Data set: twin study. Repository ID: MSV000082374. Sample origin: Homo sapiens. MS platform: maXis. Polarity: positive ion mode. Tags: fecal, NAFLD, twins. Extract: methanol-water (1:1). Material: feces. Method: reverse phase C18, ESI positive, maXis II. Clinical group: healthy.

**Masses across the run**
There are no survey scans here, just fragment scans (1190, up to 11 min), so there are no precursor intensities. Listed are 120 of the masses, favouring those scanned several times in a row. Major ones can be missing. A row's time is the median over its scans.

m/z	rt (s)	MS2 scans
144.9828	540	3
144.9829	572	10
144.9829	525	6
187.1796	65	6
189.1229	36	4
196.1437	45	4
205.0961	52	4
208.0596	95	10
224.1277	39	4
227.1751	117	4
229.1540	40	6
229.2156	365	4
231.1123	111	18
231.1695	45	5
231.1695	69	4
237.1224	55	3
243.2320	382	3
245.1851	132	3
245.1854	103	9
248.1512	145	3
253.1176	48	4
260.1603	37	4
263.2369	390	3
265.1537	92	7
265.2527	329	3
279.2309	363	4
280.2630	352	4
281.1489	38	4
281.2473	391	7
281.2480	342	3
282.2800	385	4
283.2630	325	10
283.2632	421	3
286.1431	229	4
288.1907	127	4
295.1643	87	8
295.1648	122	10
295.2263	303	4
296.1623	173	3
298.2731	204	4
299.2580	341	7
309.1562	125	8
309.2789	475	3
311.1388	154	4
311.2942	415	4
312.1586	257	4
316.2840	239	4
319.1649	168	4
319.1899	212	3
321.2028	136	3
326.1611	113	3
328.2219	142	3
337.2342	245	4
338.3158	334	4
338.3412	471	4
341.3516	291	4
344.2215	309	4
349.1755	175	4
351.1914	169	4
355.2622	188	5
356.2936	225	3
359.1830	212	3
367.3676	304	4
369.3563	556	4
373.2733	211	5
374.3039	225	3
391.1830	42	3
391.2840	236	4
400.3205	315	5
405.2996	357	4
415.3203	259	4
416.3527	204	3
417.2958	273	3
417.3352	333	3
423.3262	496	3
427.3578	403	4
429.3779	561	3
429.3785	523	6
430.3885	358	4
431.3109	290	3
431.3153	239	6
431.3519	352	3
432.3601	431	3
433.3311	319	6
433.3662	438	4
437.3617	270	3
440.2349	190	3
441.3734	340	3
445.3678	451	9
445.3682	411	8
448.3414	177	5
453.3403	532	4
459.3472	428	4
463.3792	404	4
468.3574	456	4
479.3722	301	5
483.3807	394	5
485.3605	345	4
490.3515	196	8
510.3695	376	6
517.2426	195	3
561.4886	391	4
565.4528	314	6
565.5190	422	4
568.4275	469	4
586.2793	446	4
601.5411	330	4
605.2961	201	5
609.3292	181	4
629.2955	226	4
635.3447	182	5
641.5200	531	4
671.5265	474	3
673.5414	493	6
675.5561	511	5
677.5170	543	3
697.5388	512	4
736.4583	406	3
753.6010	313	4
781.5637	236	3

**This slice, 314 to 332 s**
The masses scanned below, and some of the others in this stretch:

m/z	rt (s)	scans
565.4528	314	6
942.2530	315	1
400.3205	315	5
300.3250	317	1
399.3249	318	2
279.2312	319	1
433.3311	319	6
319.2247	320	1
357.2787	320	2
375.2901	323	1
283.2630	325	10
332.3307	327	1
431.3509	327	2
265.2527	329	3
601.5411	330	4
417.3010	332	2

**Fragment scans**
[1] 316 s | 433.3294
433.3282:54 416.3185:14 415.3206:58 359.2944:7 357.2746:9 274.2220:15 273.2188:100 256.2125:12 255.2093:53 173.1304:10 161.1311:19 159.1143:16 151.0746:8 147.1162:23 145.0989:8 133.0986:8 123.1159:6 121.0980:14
Ion formula C27H45O4+; adduct and structure open. Confidence 1.00.
Fragment ions: 123.1159 = C9H15+; 145.0989 = C11H13+; 147.1162 = C11H15+; 151.0746 = C9H11O2+; 159.1143 = C12H15+; 161.1311 = C12H17+; 173.1304 = C13H17+; 255.2093 = C19H27+; 273.2188 = C19H29O+; 357.2746 = C24H37O2+ loss of C3H8O2; 359.2944 = C24H39O2+ loss of C3H6O2; 415.3206 = C27H43O3+ loss of H2O; 433.3282 = C27H45O4+ precursor

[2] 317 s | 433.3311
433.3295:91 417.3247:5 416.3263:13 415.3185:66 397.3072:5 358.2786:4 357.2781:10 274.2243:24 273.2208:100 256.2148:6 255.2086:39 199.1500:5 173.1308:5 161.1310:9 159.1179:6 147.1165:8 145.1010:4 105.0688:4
Ion formula C27H45O4+; adduct and structure open. Confidence 1.00.
Fragment ions: 105.0688 = C8H9+; 145.1010 = C11H13+; 147.1165 = C11H15+; 161.1310 = C12H17+; 173.1308 = C13H17+; 255.2086 = C19H27+; 273.2208 = C19H29O+; 357.2781 = C24H37O2+ loss of C3H8O2; 397.3072 = C27H41O2+ loss of 2 H2O; 415.3185 = C27H43O3+ loss of H2O; 433.3295 = C27H45O4+ precursor

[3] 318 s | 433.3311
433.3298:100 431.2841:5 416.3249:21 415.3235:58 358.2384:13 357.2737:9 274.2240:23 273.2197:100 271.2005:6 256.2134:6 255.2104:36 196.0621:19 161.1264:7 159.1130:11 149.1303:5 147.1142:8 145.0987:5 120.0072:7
Ion formula C27H45O4+; adduct and structure open. A better scan would help confirm this. Confidence 0.97.
Fragment ions: 145.0987 = C11H13+; 149.1303 = C11H17+; 255.2104 = C19H27+; 273.2197 = C19H29O+; 357.2737 = C24H37O2+ loss of C3H8O2; 433.3298 = C27H45O4+ precursor
Possible structures for C27H44O4 [M+H]+ (probability): CC1COC(C2(O)OC3CC4C5CCC6CC(O)CCC6(C)C5CCC4(C)C3C2C)C1 (20%); CC1COC2(OC3CC4C5CCC6CC(O)CCC6(C)C5CCC4(C)C3C2C)C1CO (9%); Barbourgenin, CC1C2C(CC3C4CCC5CC(O)CCC5(C)C4CCC32C)OC12CCC(CO)CO2 (4%); CC1COC2(OC3CC4C5CCC6CC(O)CCC6(C)C5CCC4(C)C3C2C)C(O)C1 (3%); something else (64%)

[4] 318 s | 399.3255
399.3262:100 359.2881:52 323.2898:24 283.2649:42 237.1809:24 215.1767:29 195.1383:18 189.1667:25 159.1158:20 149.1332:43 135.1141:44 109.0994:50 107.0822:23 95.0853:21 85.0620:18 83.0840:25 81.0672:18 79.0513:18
Best ion formula, uncertain: C27H43O2+.

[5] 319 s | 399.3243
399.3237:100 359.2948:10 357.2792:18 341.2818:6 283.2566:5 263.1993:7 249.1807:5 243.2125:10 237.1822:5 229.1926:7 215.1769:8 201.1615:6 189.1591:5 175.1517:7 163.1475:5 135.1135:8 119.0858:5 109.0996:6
Best ion formula, uncertain: C27H43O2+. Confidence 0.80.
Fragment ions: 109.0996 = C8H13+; 119.0858 = C9H11+; 163.1475 = C12H19+; 201.1615 = C15H21+; 215.1769 = C16H23+; 229.1926 = C17H25+; 237.1822 = C15H25O2+; 263.1993 = C17H27O2+; 341.2818 = C24H37O+ loss of C3H6O; 357.2792 = C24H37O2+ loss of C3H6; 359.2948 = C24H39O2+ loss of C3H4; 399.3237 = C27H43O2+ precursor

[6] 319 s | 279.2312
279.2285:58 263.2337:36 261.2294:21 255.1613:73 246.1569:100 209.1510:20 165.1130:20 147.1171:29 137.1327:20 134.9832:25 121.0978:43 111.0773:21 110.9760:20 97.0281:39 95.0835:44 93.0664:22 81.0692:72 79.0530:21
Best ion formula, uncertain: C18H31O2+. Some main peaks are unassigned, so the spectrum may be mixed.

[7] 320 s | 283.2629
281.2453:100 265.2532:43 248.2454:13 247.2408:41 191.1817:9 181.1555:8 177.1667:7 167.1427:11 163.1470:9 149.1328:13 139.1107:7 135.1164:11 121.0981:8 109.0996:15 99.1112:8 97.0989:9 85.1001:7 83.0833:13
Ion formula C18H35O2+; adduct and structure open. A better scan would help confirm this.

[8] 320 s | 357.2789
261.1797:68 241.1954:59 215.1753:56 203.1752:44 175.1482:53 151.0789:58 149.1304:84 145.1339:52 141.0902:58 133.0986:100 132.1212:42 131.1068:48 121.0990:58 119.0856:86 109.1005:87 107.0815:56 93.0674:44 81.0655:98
Best ion formula, uncertain: C24H37O2+. Some main peaks are unassigned, so the spectrum may be mixed.

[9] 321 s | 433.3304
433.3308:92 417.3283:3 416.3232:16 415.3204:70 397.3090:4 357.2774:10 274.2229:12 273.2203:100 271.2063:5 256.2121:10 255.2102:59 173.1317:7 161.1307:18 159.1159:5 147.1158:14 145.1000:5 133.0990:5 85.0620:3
Ion formula C27H45O4+; adduct and structure open. Confidence 1.00.
Fragment ions: 133.0990 = C10H13+; 145.1000 = C11H13+; 147.1158 = C11H15+; 159.1159 = C12H15+; 161.1307 = C12H17+; 173.1317 = C13H17+; 255.2102 = C19H27+; 273.2203 = C19H29O+; 357.2774 = C24H37O2+ loss of C3H8O2; 397.3090 = C27H41O2+ loss of 2 H2O; 415.3204 = C27H43O3+ loss of H2O; 433.3308 = C27H45O4+ precursor

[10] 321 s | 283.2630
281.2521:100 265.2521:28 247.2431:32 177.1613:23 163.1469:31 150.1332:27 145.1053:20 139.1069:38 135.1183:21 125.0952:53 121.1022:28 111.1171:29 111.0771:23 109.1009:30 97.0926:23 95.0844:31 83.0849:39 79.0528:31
Ion formula C18H35O2+; adduct and structure open.

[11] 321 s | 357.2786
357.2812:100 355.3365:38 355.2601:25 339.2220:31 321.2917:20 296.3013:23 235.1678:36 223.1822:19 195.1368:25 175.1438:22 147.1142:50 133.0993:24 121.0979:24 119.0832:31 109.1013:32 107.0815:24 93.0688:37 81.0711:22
Small ions: 109.1013 C8H13+. Formula: undetermined. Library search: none.

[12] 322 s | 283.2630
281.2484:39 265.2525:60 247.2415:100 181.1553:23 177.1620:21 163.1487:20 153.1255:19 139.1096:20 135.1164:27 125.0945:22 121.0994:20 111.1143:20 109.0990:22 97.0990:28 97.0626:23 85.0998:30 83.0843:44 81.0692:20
Likely the lipid FA 18:1 (C18H34O2, [M+H]+). Confidence 0.82.
Fragment ions: 81.0692 = C6H9+; 83.0843 = C6H11+; 85.0998 = C6H13+; 97.0626 = C6H9O+; 97.0990 = C7H13+; 109.0990 = C8H13+; 121.0994 = C9H13+; 125.0945 = C8H13O+; 135.1164 = C10H15+; 139.1096 = C9H15O+; 153.1255 = C10H17O+; 247.2415 = C18H31+ loss of 2 H2O; 265.2525 = C18H33O+ loss of H2O

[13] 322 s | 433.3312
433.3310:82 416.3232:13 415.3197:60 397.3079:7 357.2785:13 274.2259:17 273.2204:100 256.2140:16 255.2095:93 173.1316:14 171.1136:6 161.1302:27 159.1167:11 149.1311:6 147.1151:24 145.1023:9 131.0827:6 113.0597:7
Ion formula C27H45O4+; adduct and structure open. Confidence 1.00.
Fragment ions: 113.0597 = C6H9O2+; 147.1151 = C11H15+; 149.1311 = C11H17+; 159.1167 = C12H15+; 161.1302 = C12H17+; 173.1316 = C13H17+; 255.2095 = C19H27+; 273.2204 = C19H29O+; 357.2785 = C24H37O2+ loss of C3H8O2; 397.3079 = C27H41O2+ loss of 2 H2O; 415.3197 = C27H43O3+ loss of H2O; 433.3310 = C27H45O4+ precursor

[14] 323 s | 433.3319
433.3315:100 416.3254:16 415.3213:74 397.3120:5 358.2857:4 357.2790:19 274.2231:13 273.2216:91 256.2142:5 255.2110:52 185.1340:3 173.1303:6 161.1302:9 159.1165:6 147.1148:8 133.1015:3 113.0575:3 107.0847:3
C27H45O4+; most likely C27H44O4 as [M+H]+. No structure assigned. Confidence 0.96.
Fragment ions: 147.1148 = C11H15+; 159.1165 = C12H15+; 161.1302 = C12H17+; 173.1303 = C13H17+; 255.2110 = C19H27+; 273.2216 = C19H29O+; 357.2790 = C24H37O2+ loss of C3H8O2; 415.3213 = C27H43O3+ loss of H2O; 433.3315 = C27H45O4+ precursor

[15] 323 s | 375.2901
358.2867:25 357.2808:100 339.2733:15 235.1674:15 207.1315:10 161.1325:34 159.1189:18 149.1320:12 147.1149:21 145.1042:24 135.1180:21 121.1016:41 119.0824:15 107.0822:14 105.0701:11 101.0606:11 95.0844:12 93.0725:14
Ion formula C24H39O3+; adduct and structure open.

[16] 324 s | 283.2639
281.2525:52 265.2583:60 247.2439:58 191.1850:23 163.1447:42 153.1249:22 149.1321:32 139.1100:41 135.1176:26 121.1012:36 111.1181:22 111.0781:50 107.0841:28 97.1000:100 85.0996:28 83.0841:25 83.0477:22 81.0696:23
Ion formula C18H35O2+; adduct and structure open.

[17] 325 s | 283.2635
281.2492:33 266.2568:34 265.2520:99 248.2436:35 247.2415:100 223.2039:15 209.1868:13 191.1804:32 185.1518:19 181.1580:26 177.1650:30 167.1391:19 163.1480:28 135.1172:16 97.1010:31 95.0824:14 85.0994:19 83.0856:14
Ion formula C18H35O2+; adduct and structure open. Confidence 1.00.
Fragment ions: 83.0856 = C6H11+; 85.0994 = C6H13+; 97.1010 = C7H13+; 135.1172 = C10H15+; 181.1580 = C12H21O+; 185.1518 = C11H21O2+ loss of C7H14; 209.1868 = C14H25O+ loss of C4H10O; 223.2039 = C15H27O+ loss of C3H8O; 247.2415 = C18H31+ loss of 2 H2O; 265.2520 = C18H33O+ loss of H2O

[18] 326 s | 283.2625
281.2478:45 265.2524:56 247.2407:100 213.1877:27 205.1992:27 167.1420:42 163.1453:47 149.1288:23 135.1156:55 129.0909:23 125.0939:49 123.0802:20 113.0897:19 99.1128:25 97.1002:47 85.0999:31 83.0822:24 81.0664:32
Ion formula C18H35O2+; adduct and structure open.

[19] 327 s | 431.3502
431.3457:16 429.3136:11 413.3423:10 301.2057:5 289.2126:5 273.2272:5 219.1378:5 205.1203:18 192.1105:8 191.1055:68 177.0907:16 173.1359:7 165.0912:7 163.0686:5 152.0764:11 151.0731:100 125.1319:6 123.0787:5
Best ion formula, uncertain: C28H47O3+. Confidence 0.82.
Fragment ions: 123.0787 = C8H11O+; 125.1319 = C9H17+; 151.0731 = C9H11O2+; 165.0912 = C10H13O2+; 177.0907 = C11H13O2+; 191.1055 = C12H15O2+; 205.1203 = C13H17O2+; 219.1378 = C14H19O2+; 289.2126 = C19H29O2+; 431.3457 = C28H47O3+ precursor
Possible structures for C28H46O3 [M+H]+ (probability): Cc1c(O)cc2c(c1C)OC(C)(CCCC(C)CCCC(C)CCCC(C)C=O)CC2 (in silico) (13%); Cc1c(O)cc2c(c1C)OC(C)(CCCC(C)CCCC(C)CCC1OC1(C)C)CC2 (in silico) (4%); something else (83%)

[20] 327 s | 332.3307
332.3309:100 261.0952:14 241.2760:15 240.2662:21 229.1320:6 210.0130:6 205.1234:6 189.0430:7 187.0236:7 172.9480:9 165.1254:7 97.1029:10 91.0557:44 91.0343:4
Best ion formula, uncertain: C23H42N+.

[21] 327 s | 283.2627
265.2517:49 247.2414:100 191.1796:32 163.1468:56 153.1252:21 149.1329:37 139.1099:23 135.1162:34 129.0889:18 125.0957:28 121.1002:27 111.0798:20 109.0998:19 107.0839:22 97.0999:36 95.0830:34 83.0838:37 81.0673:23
Ion formula C18H35O2+; adduct and structure open. Confidence 1.00.
Fragment ions: 83.0838 = C6H11+; 97.0999 = C7H13+; 107.0839 = C8H11+; 109.0998 = C8H13+; 111.0798 = C7H11O+; 121.1002 = C9H13+; 125.0957 = C8H13O+; 129.0889 = C7H13O2+; 135.1162 = C10H15+; 139.1099 = C9H15O+; 153.1252 = C10H17O+; 247.2414 = C18H31+ loss of 2 H2O; 265.2517 = C18H33O+ loss of H2O

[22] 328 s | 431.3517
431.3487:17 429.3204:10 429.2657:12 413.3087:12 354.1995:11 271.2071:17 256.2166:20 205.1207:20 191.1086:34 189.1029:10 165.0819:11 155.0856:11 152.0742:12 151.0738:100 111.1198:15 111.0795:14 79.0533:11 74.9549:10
Best ion formula, uncertain: C28H47O3+. Confidence 0.80.
Fragment ions: 79.0533 = C6H7+; 111.0795 = C7H11O+; 151.0738 = C9H11O2+; 155.0856 = C12H11+; 205.1207 = C13H17O2+; 431.3487 = C28H47O3+ precursor

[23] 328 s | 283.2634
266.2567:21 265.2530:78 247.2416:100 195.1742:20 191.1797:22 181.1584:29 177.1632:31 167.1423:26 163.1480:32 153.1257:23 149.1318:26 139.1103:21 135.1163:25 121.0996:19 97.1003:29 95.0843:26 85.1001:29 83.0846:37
Ion formula C18H35O2+; adduct and structure open. Confidence 1.00. Likely class: Fatty Acyls.
Fragment ions: 83.0846 = C6H11+; 85.1001 = C6H13+; 95.0843 = C7H11+; 97.1003 = C7H13+; 121.0996 = C9H13+; 135.1163 = C10H15+; 139.1103 = C9H15O+; 149.1318 = C11H17+; 153.1257 = C10H17O+; 167.1423 = C11H19O+; 181.1584 = C12H21O+; 195.1742 = C13H23O+ loss of C5H12O; 247.2416 = C18H31+ loss of 2 H2O; 265.2530 = C18H33O+ loss of H2O

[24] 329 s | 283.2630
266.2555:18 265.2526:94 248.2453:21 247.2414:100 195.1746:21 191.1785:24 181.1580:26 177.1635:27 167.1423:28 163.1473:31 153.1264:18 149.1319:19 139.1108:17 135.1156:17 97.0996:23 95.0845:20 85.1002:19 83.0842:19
Ion formula C18H35O2+; adduct and structure open. Confidence 1.00.
Fragment ions: 83.0842 = C6H11+; 85.1002 = C6H13+; 95.0845 = C7H11+; 97.0996 = C7H13+; 135.1156 = C10H15+; 139.1108 = C9H15O+; 149.1319 = C11H17+; 153.1264 = C10H17O+; 167.1423 = C11H19O+; 181.1580 = C12H21O+; 195.1746 = C13H23O+ loss of C5H12O; 247.2414 = C18H31+ loss of 2 H2O; 265.2526 = C18H33O+ loss of H2O

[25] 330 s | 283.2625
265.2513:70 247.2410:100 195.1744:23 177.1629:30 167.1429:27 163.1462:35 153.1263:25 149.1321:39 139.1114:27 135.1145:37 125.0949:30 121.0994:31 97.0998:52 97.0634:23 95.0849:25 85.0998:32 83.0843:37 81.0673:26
Ion formula C18H35O2+; adduct and structure open. Confidence 1.00.
Fragment ions: 83.0843 = C6H11+; 85.0998 = C6H13+; 95.0849 = C7H11+; 97.0634 = C6H9O+; 97.0998 = C7H13+; 121.0994 = C9H13+; 125.0949 = C8H13O+; 135.1145 = C10H15+; 139.1114 = C9H15O+; 149.1321 = C11H17+; 153.1263 = C10H17O+; 167.1429 = C11H19O+; 195.1744 = C13H23O+ loss of C5H12O; 247.2410 = C18H31+ loss of 2 H2O; 265.2513 = C18H33O+ loss of H2O

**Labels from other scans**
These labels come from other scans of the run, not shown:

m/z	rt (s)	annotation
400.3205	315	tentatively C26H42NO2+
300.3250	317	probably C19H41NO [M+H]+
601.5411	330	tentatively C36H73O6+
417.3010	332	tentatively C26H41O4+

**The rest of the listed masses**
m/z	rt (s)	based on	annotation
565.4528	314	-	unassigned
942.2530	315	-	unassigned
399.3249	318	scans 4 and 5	tentatively C27H43O2+
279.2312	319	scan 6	tentatively C18H31O2+ (the spectrum may be mixed)
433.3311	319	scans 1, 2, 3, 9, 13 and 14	probably C27H44O4 [M+H]+
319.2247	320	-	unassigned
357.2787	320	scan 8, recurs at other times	tentatively C24H37O2+ (the spectrum may be mixed) (perhaps background, or a peak's tail)
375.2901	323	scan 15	probably C24H39O3+
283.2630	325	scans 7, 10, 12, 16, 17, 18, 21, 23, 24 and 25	likely FA 18:1, C18H34O2 [M+H]+
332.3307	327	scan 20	tentatively C23H42N+
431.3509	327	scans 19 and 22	tentatively C28H47O3+
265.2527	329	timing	probably [M+H-H2O]+ of the molecule that gives 283.2630 (likely FA 18:1)

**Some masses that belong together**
- At 325 s, 2 masses probably come from one molecule, likely FA 18:1 (C18H34O2): 283.2630 [M+H]+ and 265.2527 [M+H-H2O]+.